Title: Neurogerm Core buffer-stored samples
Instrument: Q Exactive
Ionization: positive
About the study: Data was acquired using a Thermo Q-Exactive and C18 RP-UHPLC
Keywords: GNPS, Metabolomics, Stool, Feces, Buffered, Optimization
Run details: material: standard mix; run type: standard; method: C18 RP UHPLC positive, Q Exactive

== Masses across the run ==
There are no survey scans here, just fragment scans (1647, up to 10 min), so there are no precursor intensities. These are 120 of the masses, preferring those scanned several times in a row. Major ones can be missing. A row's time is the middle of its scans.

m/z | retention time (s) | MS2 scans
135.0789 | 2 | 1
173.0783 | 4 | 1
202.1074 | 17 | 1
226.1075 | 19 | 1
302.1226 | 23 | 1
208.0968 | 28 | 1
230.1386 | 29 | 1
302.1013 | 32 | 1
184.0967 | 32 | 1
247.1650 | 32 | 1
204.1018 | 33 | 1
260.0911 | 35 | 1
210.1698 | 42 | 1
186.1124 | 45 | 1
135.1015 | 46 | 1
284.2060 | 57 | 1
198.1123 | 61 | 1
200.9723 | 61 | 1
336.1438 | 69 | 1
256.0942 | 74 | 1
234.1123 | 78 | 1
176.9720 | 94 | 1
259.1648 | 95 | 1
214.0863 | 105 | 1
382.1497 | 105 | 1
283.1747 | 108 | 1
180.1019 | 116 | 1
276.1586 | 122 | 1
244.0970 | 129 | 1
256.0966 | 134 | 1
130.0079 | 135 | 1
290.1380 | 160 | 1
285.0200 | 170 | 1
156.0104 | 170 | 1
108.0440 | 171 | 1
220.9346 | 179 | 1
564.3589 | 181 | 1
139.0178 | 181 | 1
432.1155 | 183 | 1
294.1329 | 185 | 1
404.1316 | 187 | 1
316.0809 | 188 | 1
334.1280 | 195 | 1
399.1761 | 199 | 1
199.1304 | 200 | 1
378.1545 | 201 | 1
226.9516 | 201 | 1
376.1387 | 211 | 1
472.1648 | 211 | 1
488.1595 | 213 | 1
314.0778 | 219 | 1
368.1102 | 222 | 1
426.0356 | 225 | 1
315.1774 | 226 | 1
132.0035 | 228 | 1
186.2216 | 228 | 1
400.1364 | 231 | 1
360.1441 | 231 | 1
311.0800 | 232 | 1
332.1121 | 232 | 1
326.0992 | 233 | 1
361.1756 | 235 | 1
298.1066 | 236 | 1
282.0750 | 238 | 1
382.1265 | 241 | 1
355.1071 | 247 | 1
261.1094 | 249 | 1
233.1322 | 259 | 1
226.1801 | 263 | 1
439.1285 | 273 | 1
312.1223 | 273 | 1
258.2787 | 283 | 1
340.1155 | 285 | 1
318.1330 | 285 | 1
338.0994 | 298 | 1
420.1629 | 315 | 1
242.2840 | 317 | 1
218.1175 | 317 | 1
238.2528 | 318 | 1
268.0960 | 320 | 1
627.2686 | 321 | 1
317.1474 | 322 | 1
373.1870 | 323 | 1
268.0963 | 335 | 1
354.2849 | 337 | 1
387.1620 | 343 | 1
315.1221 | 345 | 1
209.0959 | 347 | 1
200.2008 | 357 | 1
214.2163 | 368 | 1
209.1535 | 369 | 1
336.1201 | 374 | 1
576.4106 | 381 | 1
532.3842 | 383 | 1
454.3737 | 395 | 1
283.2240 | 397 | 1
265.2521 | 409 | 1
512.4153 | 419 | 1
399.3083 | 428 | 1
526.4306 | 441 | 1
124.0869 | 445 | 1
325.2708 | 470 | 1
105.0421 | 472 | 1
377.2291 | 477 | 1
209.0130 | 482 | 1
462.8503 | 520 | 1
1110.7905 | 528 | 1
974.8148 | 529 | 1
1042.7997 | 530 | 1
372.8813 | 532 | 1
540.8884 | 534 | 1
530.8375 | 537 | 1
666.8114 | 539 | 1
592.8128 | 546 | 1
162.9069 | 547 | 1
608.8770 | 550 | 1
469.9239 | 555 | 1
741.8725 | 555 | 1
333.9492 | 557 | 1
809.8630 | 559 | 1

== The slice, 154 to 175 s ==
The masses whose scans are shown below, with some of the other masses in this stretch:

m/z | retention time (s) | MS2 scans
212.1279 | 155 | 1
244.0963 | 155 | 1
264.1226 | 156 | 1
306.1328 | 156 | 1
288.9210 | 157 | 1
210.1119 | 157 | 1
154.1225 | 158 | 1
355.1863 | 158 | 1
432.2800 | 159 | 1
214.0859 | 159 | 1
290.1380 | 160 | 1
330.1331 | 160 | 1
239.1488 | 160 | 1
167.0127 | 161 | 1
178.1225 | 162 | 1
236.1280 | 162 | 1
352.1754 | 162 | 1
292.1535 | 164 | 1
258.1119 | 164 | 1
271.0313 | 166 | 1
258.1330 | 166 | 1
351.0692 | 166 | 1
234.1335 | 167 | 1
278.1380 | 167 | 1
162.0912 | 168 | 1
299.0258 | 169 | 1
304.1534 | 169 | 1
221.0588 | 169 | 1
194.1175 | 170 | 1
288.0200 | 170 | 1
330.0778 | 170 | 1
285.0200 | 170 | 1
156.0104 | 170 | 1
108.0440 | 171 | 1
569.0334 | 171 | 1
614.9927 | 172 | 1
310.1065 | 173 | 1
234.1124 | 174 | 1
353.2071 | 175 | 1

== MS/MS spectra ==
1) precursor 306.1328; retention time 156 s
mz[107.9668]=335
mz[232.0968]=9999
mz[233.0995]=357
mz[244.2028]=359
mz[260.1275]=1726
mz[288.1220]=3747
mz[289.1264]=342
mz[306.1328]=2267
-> Ion C16H20NO5+, likely [M+H]+ of C16H19NO5; structure open.
Annotated peaks: 232.0968 C13H14NO3+ | 260.1275 C15H18NO3+ | 288.1220 C16H18NO4+ | 306.1328 C16H20NO5+ (precursor)

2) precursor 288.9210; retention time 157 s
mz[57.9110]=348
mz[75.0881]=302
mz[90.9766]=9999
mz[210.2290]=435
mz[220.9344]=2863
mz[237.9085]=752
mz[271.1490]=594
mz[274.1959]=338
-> Reads as inorganic or metal-containing ion.

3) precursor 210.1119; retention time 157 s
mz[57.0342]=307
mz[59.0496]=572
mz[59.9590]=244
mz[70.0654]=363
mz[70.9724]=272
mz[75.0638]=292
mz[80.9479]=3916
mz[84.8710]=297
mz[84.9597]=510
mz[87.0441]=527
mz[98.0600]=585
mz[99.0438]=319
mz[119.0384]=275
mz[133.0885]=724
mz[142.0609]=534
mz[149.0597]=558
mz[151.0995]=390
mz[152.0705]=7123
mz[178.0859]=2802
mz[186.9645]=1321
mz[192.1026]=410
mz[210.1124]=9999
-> Ion C11H16NO3+, likely [M+H]+ of C11H15NO3; structure open.
Annotated peaks: 57.0342 C3H5O+ | 59.0496 C3H7O+ | 70.0654 C4H8N+ | 87.0441 C4H7O2+ | 98.0600 C5H8NO+ | 99.0438 C5H7O2+ | 149.0597 C9H9O2+ | 152.0705 C8H10NO2+ | 178.0859 C10H12NO2+ | 192.1026 C11H14NO2+ | 210.1124 C11H16NO3+ (precursor)

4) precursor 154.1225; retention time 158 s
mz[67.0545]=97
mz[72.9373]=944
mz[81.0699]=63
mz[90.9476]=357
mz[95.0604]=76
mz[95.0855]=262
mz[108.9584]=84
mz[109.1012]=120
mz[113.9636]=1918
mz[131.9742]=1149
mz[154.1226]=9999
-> Composition C9H16NO+; not identified further.

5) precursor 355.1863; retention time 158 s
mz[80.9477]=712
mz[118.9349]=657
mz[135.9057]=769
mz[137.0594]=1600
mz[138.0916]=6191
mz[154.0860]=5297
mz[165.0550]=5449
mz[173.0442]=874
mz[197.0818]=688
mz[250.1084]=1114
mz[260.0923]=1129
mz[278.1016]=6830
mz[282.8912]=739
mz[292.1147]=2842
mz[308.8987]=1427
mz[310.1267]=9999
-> Best ion formula, uncertain: C17H27N2O6+.
Annotated peaks: 137.0594 C8H9O2+ | 138.0916 C8H12NO+ | 154.0860 C8H12NO2+ | 165.0550 C9H9O3+ | 173.0442 C7H9O5+ | 197.0818 C10H13O4+ | 250.1084 C13H16NO4+ | 260.0923 C14H14NO4+ | 278.1016 C14H16NO5+ | 310.1267 C15H20NO6+

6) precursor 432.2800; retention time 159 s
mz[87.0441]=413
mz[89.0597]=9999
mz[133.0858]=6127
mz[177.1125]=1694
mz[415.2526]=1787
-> Likely Nonaethylene glycol, OCCOCCOCCOCCOCCOCCOCCOCCOCCO (C18H38O10, [M+NH4]+). Class: Organooxygen compounds.
Ranked candidates for C18H38O10 [M+NH4]+: Nonaethylene glycol, OCCOCCOCCOCCOCCOCCOCCOCCOCCO 88% | none of these 12%
Annotated peaks: 87.0441 C4H7O2+ | 89.0597 C4H9O2+ (*CCOCCO) | 133.0858 C6H13O3+ (*CCOCCOCCO) | 177.1125 C8H17O4+ (*CCOCCOCCOCCO) | 415.2526 C18H39O10+

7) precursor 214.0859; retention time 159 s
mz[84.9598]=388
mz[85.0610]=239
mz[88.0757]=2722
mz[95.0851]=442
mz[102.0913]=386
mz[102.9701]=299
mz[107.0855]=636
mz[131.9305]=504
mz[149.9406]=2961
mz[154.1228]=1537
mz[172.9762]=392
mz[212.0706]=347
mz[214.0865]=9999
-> No annotation.

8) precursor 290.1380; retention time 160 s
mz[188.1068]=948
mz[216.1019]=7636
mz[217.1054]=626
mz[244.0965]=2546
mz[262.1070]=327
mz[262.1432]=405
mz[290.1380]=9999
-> Ion C16H20NO4+, likely [M+H]+ of C16H19NO4; structure open.
Annotated peaks: 188.1068 C12H14NO+ | 216.1019 C13H14NO2+ | 244.0965 C14H14NO3+ | 262.1070 C14H16NO4+ | 262.1432 C15H20NO3+ | 290.1380 C16H20NO4+ (precursor)

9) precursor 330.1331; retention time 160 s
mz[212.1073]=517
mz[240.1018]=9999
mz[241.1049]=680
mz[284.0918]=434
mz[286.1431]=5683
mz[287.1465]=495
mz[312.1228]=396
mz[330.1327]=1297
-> Ion C18H20NO5+, likely [M+H]+ of C18H19NO5; structure open.
Annotated peaks: 212.1073 C14H14NO+ | 240.1018 C15H14NO2+ | 284.0918 C16H14NO4+ | 286.1431 C17H20NO3+ | 330.1327 C18H20NO5+ (precursor)

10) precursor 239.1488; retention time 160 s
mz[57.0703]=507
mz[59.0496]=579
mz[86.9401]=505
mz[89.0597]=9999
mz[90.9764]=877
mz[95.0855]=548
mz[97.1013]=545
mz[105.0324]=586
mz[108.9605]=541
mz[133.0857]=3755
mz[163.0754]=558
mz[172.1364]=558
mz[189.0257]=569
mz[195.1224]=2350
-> Likely pentaethylene glycol, OCCOCCOCCOCCOCCO (C10H22O6, [M+H]+). Class: Organooxygen compounds. A better scan would help confirm this.
Ranked candidates for C10H22O6 [M+H]+: pentaethylene glycol, OCCOCCOCCOCCOCCO 82% | none of these 18%
Annotated peaks: 57.0703 C4H9+ | 59.0496 C3H7O+ | 89.0597 C4H9O2+ (*CCOCCO) | 95.0855 C7H11+ | 97.1013 C7H13+ | 133.0857 C6H13O3+ (*CCOCCOCCO) | 195.1224 C8H19O5+

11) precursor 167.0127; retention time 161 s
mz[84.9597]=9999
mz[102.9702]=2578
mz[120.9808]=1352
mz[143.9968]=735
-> Reads as inorganic or metal-containing ion.

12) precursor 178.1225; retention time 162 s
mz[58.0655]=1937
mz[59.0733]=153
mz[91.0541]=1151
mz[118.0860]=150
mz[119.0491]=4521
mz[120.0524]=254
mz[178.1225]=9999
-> Composition C11H16NO+; not identified further. Class: Benzene and substituted derivatives.
Ranked candidates for C11H16NO [M]+: (3-formylphenyl)methyl-trimethylazanium, C[N+](C)(C)Cc1cccc(C=O)c1 34% | (2-formylphenyl)methyl-trimethylazanium, C[N+](C)(C)Cc1ccccc1C=O 27% | trimethyl(phenacyl)azanium, C[N+](C)(C)CC(=O)c1ccccc1 16% | (4-formylphenyl)methyl-trimethylazanium, C[N+](C)(C)Cc1ccc(C=O)cc1 4% | none of these 19%
Annotated peaks: 58.0655 C3H8N+ | 91.0541 C7H7+ | 119.0491 C8H7O+ | 178.1225 C11H16NO+ (precursor)

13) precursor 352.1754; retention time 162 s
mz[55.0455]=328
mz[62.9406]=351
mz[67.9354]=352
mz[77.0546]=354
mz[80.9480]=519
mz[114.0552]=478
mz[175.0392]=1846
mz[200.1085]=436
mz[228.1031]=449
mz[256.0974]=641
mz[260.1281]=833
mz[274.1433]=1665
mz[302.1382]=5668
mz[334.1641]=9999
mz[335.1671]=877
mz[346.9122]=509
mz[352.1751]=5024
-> Ion C18H26NO6+, likely [M+H]+ of C18H25NO6; structure open.
Annotated peaks: 114.0552 C5H8NO2+ | 175.0392 C10H7O3+ | 256.0974 C15H14NO3+ | 260.1281 C15H18NO3+ | 274.1433 C16H20NO3+ | 302.1382 C17H20NO4+ | 334.1641 C18H24NO5+ | 352.1751 C18H26NO6+ (precursor)

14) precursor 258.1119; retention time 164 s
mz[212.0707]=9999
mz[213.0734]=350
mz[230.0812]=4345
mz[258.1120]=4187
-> Ion C15H16NO3+, likely [M+H]+ of C15H15NO3; structure open.
Annotated peaks: 212.0707 C13H10NO2+ | 230.0812 C13H12NO3+ | 258.1120 C15H16NO3+ (precursor)

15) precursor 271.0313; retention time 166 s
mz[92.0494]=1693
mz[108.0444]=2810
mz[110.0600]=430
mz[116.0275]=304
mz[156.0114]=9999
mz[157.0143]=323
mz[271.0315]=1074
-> sulfamethizole, C9H10N4O2S2, [M+H]+, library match (level 2). SMILES Cc1nnc(NS(=O)(=O)c2ccc(N)cc2)s1. Compound class: Benzenoids / Benzene and substituted derivatives.
Annotated peaks: 92.0494 C6H6N+ (*c1ccc(N)cc1) | 108.0444 C6H6NO+ | 110.0600 C6H8NO+ | 116.0275 C3H6N3S+ | 156.0114 C6H6NO2S+ (*S(=O)(=O)c1ccc(N)cc1) | 271.0315 C9H11N4O2S2+ (precursor)

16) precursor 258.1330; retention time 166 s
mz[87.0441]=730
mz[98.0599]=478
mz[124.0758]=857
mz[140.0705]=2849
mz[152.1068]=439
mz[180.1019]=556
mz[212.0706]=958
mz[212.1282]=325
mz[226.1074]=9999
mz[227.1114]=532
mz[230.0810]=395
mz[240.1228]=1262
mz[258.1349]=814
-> Ion C12H20NO5+, likely [M+H]+ of C12H19NO5; structure open.
Annotated peaks: 87.0441 C4H7O2+ | 98.0599 C5H8NO+ | 124.0758 C7H10NO+ | 140.0705 C7H10NO2+ | 152.1068 C9H14NO+ | 180.1019 C10H14NO2+ | 226.1074 C11H16NO4+ | 240.1228 C12H18NO4+ | 258.1349 C12H20NO5+ (precursor)

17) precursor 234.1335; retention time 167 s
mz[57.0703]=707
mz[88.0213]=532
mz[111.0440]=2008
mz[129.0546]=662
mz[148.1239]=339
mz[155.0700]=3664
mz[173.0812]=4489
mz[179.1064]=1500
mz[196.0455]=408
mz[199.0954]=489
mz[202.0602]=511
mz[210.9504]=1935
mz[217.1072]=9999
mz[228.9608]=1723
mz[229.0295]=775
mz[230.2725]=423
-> Composition C10H20NO5+; not identified further.
Annotated peaks: 57.0703 C4H9+ | 111.0440 C6H7O2+ | 129.0546 C6H9O3+ | 155.0700 C8H11O3+ | 173.0812 C8H13O4+ | 199.0954 C10H15O4+ | 217.1072 C10H17O5+

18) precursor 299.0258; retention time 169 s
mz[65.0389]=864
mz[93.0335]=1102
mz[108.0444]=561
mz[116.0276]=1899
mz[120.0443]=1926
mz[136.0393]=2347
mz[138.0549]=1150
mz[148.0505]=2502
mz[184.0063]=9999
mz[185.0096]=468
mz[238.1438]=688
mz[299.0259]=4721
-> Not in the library, but it fragments like sulfamethizole (Cc1nnc(NS(=O)(=O)c2ccc(N)cc2)s1) offset by +27.9949 = +CO. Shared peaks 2, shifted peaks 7. Likely C10H10N4O3S2, observed as [M+H]+. The scaffold is a hypothesis.
Annotated peaks: 65.0389 C5H5+ | 93.0335 C6H5O+ | 108.0444 C6H6NO+ | 116.0276 C3H6N3S+ | 120.0443 C7H6NO+ | 136.0393 C7H6NO2+ | 138.0549 C7H8NO2+ | 148.0505 C7H6N3O+ | 184.0063 C7H6NO3S+ | 299.0259 C10H11N4O3S2+ (precursor)

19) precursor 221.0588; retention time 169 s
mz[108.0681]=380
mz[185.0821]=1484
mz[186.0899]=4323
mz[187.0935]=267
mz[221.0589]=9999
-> Ion C10H10ClN4+, likely [M+H]+ of C10H9ClN4; structure open.
Ranked candidates for C10H9ClN4 [M+H]+: 4-N-(6-chloropyridazin-3-yl)benzene-1,4-diamine, Nc1ccc(Nc2ccc(Cl)nn2)cc1 15% | 4-N-(5-chloropyrimidin-2-yl)benzene-1,4-diamine, Nc1ccc(Nc2ncc(Cl)cn2)cc1 4% | Nc1ccc(Nc2nccc(Cl)n2)cc1 (in silico) 3% | none of these 78%
Annotated peaks: 185.0821 C10H9N4+ | 186.0899 C10H10N4+• | 221.0589 C10H10ClN4+ (precursor)

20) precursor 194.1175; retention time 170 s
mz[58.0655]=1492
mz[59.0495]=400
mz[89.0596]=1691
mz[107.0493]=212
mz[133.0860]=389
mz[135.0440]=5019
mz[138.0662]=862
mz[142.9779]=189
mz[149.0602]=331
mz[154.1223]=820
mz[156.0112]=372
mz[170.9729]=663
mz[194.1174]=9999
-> Composition C11H16NO2+; not identified further.
Ranked candidates: (4-carboxyphenyl)methyl-trimethylazanium, C[N+](C)(C)Cc1ccc(C(=O)O)cc1 as [M]+ 25% | (3-carboxyphenyl)methyl-trimethylazanium, C[N+](C)(C)Cc1cccc(C(=O)O)c1 as [M]+ 19% | 1,3-Benzodioxolylbutanamine, CCC(N)Cc1ccc2c(c1)OCO2 as [M+H]+ 6% | none of these 50%
Annotated peaks: 58.0655 C3H8N+ | 59.0495 C3H7O+ | 107.0493 C7H7O+ | 135.0440 C8H7O2+ | 149.0602 C9H9O2+ | 194.1174 C11H16NO2+ (precursor)

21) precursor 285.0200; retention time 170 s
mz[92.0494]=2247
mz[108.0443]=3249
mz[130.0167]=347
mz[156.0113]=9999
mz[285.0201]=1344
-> Sulfachloropyridazine, C10H9ClN4O2S, [M+H]+, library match (level 2). SMILES Nc1ccc(S(=O)(=O)Nc2ccc(Cl)nn2)cc1. Class: Benzene and substituted derivatives.
Annotated peaks: 92.0494 C6H6N+ (*c1ccc(N)cc1) | 108.0443 C6H6NO+ | 130.0167 C4H5ClN3+ (*Nc1ccc(Cl)nn1) | 156.0113 C6H6NO2S+ (*S(=O)(=O)c1ccc(N)cc1) | 285.0201 C10H10ClN4O2S+ (precursor)

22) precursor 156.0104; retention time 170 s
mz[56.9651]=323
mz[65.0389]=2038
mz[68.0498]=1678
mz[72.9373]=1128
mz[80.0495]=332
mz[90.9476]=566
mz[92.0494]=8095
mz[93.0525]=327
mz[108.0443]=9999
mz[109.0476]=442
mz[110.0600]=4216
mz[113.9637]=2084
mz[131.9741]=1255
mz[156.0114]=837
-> Sulfanilic acid, Nc1ccc(S(=O)(=O)O)cc1; C6H7NO3S, [M+H-H2O]+. No standard was run. Class: Benzene and substituted derivatives.
Ranked candidates for C6H7NO3S [M+H-H2O]+: Sulfanilic acid, Nc1ccc(S(=O)(=O)O)cc1 96% | none of these 4%
Annotated peaks: 65.0389 C5H5+ | 68.0498 C4H6N+ | 92.0494 C6H6N+ (*c1ccc(N)cc1) | 108.0443 C6H6NO+ | 113.9637 C3NO2S+ | 156.0114 C6H6NO2S+ (precursor)

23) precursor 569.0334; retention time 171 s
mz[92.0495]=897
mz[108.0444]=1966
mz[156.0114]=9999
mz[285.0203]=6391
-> Elutes with scan 21, and together they fit one molecule, C10H9ClN4O2S, as [M+H]+ there and [2M+H]+ here. So this ion is probably C20H19Cl2N8O4S2+.
Annotated peaks: 92.0495 C6H6N+ | 108.0444 C6H6NO+

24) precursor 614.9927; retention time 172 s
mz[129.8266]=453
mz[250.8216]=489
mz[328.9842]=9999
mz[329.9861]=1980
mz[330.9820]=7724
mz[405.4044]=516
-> Reads as inorganic or metal-containing ion.

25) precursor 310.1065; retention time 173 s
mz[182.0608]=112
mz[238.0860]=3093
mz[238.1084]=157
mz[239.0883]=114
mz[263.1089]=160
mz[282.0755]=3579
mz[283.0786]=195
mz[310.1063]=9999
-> Best ion formula, uncertain: C18H16NO4+.
Annotated peaks: 238.0860 C15H12NO2+ | 282.0755 C16H12NO4+ | 310.1063 C18H16NO4+ (precursor)

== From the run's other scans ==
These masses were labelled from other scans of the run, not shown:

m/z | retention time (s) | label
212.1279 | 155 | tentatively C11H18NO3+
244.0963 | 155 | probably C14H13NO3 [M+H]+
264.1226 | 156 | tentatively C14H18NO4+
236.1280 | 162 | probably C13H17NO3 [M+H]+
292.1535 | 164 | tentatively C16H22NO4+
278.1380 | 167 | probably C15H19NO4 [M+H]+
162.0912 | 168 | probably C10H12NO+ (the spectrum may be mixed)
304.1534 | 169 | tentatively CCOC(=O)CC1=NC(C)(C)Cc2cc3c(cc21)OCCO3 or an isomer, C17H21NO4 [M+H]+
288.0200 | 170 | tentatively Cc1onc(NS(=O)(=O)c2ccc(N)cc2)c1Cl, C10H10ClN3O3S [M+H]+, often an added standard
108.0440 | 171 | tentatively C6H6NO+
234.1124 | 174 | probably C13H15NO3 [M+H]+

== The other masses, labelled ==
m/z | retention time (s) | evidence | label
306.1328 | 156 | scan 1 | probably C16H19NO5 [M+H]+
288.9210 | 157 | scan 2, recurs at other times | probably an inorganic or metal-containing ion (perhaps background, or a peak's tail)
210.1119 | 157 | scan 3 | probably C11H15NO3 [M+H]+
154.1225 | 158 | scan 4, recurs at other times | probably C9H16NO+ (perhaps background, or a peak's tail)
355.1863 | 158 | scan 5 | tentatively C17H27N2O6+
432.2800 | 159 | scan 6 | likely Nonaethylene glycol, C18H38O10 [M+NH4]+, usually a lab contaminant
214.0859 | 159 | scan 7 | unknown
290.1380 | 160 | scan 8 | probably C16H19NO4 [M+H]+
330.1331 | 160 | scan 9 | probably C18H19NO5 [M+H]+
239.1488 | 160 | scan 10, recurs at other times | likely pentaethylene glycol, C10H22O6 [M+H]+, usually a lab contaminant (perhaps background, or a peak's tail)
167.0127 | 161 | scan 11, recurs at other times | probably an inorganic or metal-containing ion (perhaps background, or a peak's tail)
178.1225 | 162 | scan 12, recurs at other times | C11H16NO+ (perhaps background, or a peak's tail)
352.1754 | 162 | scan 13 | probably C18H25NO6 [M+H]+
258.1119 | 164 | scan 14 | probably C15H15NO3 [M+H]+
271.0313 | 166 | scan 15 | putatively sulfamethizole, C9H10N4O2S2 [M+H]+, often an added standard
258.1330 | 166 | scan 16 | probably C12H19NO5 [M+H]+
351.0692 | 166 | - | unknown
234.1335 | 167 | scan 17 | C10H20NO5+
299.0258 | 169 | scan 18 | probably C10H10N4O3S2 [M+H]+
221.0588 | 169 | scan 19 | probably C10H9ClN4 [M+H]+
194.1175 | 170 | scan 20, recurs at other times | C11H16NO2+ (perhaps background, or a peak's tail)
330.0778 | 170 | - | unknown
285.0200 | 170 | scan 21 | putatively Sulfachloropyridazine, C10H9ClN4O2S [M+H]+, often an added standard
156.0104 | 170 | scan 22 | Sulfanilic acid, C6H7NO3S [M+H-H2O]+, usually a lab contaminant
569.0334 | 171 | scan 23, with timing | probably [2M+H]+ of the molecule that gives 285.0200 (putatively Sulfachloropyridazine), often an added standard
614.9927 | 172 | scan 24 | probably an inorganic or metal-containing ion
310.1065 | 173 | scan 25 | tentatively C18H16NO4+
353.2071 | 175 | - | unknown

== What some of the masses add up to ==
- At 170 s, 2 masses probably come from one molecule, putatively Sulfachloropyridazine (C10H9ClN4O2S), often an added standard: 285.0200 [M+H]+ and 569.0334 [2M+H]+.